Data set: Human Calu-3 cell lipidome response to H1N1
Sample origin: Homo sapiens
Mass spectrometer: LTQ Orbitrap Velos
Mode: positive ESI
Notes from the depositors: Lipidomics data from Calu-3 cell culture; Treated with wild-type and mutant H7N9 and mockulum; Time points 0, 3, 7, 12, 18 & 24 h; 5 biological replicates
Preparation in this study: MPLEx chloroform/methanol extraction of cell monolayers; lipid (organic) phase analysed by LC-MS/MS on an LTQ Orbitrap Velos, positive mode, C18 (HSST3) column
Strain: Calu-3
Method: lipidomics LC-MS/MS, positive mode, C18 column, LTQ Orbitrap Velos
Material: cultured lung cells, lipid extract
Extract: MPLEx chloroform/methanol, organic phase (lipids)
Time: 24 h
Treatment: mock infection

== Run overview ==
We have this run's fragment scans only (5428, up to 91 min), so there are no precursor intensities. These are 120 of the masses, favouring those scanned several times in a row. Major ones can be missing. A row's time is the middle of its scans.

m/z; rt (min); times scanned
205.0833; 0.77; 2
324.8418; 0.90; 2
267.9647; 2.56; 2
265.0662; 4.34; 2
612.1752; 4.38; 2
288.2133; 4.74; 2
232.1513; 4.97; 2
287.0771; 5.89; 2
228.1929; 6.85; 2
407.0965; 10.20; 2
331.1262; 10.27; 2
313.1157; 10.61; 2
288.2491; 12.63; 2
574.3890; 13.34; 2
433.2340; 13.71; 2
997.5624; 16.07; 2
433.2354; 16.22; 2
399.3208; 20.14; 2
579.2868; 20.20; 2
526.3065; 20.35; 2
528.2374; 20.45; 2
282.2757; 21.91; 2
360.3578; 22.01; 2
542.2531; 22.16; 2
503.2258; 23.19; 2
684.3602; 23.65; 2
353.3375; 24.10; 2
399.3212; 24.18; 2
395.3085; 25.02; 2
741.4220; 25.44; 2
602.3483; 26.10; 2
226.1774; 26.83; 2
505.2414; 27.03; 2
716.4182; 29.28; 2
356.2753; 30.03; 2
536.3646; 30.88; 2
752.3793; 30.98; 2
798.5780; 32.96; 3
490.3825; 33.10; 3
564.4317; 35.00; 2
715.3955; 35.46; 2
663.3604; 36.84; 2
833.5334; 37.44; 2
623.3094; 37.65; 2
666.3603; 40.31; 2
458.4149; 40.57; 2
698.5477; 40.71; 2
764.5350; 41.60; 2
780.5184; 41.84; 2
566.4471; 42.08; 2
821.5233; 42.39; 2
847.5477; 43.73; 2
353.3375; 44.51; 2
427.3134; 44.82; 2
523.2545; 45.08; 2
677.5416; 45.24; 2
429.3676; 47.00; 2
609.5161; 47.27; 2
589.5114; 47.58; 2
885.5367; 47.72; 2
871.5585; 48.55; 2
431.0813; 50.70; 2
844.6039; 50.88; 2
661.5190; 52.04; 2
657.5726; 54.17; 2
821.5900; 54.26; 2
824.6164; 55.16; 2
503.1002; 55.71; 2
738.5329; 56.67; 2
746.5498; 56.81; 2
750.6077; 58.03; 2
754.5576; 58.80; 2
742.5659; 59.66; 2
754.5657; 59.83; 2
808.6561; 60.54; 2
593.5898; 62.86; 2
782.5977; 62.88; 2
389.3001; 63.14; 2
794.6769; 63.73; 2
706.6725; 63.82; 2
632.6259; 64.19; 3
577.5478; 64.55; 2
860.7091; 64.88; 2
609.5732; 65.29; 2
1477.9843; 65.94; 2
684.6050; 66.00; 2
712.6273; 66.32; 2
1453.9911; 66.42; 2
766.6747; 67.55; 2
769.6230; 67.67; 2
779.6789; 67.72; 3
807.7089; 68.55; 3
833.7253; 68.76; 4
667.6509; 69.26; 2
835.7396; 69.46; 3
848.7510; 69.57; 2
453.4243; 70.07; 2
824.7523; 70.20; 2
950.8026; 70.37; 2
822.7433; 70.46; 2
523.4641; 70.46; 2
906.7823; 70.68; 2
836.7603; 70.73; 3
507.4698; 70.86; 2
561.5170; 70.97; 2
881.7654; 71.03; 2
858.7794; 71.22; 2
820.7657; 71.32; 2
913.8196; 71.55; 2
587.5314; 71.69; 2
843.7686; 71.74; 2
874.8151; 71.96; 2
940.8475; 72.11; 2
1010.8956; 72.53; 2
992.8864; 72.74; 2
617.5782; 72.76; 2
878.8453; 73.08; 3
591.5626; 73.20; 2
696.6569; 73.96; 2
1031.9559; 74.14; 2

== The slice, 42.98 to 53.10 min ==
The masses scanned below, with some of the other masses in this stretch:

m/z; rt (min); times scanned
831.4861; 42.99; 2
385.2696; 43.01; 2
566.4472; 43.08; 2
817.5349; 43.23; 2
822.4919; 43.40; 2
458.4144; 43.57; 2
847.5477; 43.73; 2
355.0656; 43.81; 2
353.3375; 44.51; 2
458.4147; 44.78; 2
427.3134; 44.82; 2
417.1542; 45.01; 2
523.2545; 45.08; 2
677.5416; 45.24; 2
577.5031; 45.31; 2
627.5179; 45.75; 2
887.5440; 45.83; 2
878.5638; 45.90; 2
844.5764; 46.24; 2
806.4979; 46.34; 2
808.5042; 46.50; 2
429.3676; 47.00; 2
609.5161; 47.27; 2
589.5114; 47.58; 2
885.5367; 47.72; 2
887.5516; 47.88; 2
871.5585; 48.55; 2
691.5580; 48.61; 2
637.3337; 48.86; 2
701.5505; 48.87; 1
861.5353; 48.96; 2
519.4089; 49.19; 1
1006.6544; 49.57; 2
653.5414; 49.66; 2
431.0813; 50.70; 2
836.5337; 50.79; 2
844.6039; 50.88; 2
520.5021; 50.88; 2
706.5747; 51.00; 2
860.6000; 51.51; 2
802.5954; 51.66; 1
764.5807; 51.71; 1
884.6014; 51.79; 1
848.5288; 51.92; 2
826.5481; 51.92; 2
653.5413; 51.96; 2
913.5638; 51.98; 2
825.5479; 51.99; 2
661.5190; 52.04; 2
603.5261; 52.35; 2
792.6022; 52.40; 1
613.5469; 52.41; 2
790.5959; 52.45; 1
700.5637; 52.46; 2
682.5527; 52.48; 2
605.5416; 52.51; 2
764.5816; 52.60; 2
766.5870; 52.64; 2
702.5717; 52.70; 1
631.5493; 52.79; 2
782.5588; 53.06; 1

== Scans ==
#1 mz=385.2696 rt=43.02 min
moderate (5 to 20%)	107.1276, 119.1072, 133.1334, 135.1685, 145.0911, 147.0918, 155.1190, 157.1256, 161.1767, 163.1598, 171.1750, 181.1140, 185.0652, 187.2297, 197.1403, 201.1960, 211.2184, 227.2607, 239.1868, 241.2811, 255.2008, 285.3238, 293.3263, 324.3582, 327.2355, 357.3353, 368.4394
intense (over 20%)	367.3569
By mass alone: 171.1750 C11H23O+, 161.1767 C7H21N4+, 147.0918 C9H11N2+, 133.1334 C6H17N2O+, 119.1072 C6H15O2+. No confident formula. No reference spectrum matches.

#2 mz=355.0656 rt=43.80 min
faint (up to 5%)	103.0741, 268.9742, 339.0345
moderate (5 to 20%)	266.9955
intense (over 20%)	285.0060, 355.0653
Likely siloxane background ion. Estimated probability 0.95.

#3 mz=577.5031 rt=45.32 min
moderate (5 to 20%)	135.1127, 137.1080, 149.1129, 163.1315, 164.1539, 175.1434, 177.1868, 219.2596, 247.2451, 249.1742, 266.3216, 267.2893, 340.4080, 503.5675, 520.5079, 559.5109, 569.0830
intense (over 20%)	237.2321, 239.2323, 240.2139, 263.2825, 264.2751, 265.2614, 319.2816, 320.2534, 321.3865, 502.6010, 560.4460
By mass alone: 137.1080 C8H13N2+, 135.1127 C5H15N2O2+. No confident formula. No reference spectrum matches.

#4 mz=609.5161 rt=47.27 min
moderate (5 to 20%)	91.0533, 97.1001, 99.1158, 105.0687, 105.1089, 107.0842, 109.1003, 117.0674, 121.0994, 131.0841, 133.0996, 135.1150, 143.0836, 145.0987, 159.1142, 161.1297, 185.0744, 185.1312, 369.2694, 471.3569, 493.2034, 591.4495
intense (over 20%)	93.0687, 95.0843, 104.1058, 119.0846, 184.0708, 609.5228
By mass alone: 109.1003 C8H13+. No confident formula. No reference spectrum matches.

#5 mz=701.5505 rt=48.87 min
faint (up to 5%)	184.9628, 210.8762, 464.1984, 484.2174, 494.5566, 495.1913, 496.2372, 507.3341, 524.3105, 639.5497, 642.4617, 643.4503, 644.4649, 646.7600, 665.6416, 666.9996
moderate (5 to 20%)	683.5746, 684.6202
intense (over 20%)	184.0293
Candidate ion formulas, none certain: C40H78O7P+, score 0.12. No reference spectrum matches.

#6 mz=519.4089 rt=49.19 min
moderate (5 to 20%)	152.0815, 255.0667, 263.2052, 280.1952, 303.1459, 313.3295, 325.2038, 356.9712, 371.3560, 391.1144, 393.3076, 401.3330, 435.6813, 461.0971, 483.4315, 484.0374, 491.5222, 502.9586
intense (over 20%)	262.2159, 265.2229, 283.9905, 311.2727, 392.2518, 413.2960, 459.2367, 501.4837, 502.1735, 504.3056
Mass differences fit HCl to 483.4315. By mass alone: 152.0815 C7H10N3O+. No confident formula. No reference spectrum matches.

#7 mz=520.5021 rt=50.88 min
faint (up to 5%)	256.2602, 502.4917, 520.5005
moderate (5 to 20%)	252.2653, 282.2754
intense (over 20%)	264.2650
Tentative composition C34H64NO2+. The selected precursor is its M+2 isotope peak.

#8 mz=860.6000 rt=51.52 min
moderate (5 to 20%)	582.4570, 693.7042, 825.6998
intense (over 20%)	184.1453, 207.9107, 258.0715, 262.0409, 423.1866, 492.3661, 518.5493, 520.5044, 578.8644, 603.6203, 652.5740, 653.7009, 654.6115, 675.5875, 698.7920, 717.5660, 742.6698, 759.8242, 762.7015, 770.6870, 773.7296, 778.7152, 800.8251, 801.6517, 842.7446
Tentative composition C46H87NO11P+.

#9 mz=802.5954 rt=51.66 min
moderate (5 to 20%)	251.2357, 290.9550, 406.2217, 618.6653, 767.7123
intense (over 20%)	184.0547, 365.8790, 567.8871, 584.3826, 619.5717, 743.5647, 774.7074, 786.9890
Tentative composition C44H85NO9P+. This scan alone may not settle the call. Some main peaks are unassigned, so the spectrum may be mixed.

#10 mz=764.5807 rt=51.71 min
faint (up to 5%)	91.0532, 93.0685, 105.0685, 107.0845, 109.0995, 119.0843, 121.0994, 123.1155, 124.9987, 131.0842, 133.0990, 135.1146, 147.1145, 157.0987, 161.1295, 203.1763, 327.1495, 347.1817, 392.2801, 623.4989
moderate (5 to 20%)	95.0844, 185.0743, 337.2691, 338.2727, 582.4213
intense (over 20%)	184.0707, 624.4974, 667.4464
Tentative composition C41H83NO9P+. This scan alone may not settle the call.

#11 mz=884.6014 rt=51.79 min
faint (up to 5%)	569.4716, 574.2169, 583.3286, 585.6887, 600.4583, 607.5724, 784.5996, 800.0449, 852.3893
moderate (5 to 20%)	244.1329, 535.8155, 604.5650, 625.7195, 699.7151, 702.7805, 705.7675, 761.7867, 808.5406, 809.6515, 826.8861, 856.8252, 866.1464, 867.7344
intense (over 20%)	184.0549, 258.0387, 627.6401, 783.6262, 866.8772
Tentative composition C48H87NO11P+. This scan alone may not settle the call.

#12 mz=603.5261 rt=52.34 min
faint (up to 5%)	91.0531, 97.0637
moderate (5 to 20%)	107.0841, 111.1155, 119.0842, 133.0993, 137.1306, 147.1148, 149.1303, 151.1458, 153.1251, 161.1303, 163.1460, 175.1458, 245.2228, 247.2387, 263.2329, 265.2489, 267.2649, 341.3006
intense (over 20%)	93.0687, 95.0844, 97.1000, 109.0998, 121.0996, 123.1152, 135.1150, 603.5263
Tentative composition C39H69O4+. The selected precursor is its M+2 isotope peak.

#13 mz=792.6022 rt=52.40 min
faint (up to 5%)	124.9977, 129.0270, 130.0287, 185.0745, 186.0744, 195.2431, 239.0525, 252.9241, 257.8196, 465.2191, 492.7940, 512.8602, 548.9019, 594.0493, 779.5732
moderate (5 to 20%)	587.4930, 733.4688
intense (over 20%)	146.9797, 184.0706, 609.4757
Tentative composition C43H85NO9P+. The selected precursor is its M+2 isotope peak.

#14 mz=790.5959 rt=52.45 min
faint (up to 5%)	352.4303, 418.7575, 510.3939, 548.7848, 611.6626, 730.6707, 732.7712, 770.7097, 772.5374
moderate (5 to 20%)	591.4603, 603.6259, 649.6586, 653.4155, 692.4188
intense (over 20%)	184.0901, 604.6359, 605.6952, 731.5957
Tentative composition C43H85NO9P+. This scan alone may not settle the call. Some main peaks are unassigned, so the spectrum may be mixed.

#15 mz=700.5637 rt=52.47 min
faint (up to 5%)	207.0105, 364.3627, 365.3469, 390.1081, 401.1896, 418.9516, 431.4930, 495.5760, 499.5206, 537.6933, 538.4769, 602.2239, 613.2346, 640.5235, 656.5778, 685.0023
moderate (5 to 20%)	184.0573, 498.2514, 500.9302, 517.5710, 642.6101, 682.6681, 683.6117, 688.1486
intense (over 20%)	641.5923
Candidate ion formulas, none certain: C40H79NO6P+, score 0.15. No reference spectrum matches.

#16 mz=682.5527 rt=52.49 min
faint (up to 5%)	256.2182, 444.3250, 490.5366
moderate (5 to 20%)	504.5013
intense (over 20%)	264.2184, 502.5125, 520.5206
Likely inorganic or metal-containing ion. This scan alone may not settle the call. Estimated probability 0.78.

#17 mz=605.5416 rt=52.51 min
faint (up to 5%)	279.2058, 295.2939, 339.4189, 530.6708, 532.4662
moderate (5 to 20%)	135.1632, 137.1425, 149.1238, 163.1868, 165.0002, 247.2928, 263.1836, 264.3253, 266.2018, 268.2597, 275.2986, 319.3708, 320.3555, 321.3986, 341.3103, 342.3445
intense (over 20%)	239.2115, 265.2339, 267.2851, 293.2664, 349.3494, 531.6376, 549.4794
Tentative composition C39H71O4+. The selected precursor is its M+2 isotope peak.

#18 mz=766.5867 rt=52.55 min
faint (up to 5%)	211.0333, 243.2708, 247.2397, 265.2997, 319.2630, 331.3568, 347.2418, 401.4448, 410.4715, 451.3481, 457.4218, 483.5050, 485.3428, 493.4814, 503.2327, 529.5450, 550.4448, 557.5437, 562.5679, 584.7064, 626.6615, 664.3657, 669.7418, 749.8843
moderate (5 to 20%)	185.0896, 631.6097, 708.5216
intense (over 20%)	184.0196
Tentative composition C41H83NO9P+. The selected precursor is its M+2 isotope peak.

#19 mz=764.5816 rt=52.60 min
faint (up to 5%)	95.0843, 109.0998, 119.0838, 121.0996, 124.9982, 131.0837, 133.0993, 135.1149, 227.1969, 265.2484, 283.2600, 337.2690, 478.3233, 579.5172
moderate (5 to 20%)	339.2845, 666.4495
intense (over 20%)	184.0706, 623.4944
Tentative composition C41H83NO9P+. This scan alone may not settle the call.

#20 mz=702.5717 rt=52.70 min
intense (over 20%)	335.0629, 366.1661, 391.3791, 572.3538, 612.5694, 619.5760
Tentative composition C40H78NO8+. The selected precursor is its M+2 isotope peak.

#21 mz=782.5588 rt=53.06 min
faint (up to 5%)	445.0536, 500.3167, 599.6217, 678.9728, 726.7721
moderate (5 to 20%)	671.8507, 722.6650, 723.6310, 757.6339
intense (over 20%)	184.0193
Tentative composition C42H80NNaO8P+. The selected precursor is its M+2 isotope peak.

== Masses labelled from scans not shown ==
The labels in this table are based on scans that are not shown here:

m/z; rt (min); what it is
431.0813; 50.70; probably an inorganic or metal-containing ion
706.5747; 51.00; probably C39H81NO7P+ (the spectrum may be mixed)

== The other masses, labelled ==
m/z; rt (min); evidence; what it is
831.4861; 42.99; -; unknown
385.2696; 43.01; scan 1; unknown
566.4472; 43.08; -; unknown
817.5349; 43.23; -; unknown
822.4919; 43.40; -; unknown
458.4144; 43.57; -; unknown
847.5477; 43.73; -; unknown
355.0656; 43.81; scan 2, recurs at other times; probably a siloxane background ion (perhaps background, or a peak's tail)
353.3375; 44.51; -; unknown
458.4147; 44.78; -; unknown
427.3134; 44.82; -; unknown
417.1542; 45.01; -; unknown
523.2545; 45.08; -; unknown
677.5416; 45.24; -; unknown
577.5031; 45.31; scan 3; unknown
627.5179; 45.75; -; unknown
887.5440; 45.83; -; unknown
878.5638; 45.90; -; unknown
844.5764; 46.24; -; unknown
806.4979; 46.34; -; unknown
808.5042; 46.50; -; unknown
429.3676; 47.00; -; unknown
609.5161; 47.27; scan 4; unknown
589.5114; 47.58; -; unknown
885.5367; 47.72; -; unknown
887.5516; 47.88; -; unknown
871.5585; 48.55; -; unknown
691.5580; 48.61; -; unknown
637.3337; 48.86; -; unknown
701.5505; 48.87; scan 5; unknown
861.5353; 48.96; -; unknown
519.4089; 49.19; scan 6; unknown
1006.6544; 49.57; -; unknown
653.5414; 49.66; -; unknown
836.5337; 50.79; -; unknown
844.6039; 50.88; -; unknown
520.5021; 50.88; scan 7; perhaps an isotope peak of C34H64NO2+
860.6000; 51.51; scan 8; tentatively C46H87NO11P+
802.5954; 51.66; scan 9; tentatively C44H85NO9P+ (the spectrum may be mixed)
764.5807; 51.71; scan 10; tentatively C41H83NO9P+
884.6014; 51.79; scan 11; tentatively C48H87NO11P+
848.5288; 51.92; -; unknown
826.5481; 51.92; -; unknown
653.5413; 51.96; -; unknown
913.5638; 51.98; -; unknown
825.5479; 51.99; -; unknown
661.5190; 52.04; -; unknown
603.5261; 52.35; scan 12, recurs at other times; perhaps an isotope peak of C39H69O4+ (perhaps background, or a peak's tail)
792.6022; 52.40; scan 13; perhaps an isotope peak of C43H85NO9P+
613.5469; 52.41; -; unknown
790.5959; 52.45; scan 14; tentatively C43H85NO9P+ (the spectrum may be mixed)
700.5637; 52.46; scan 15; unknown
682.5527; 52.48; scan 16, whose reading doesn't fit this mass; unknown
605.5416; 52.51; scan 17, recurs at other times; perhaps an isotope peak of C39H71O4+ (perhaps background, or a peak's tail)
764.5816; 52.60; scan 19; tentatively C41H83NO9P+
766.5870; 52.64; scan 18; perhaps an isotope peak of C41H83NO9P+
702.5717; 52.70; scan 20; perhaps an isotope peak of C40H78NO8+
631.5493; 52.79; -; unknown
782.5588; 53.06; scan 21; perhaps an isotope peak of C42H80NNaO8P+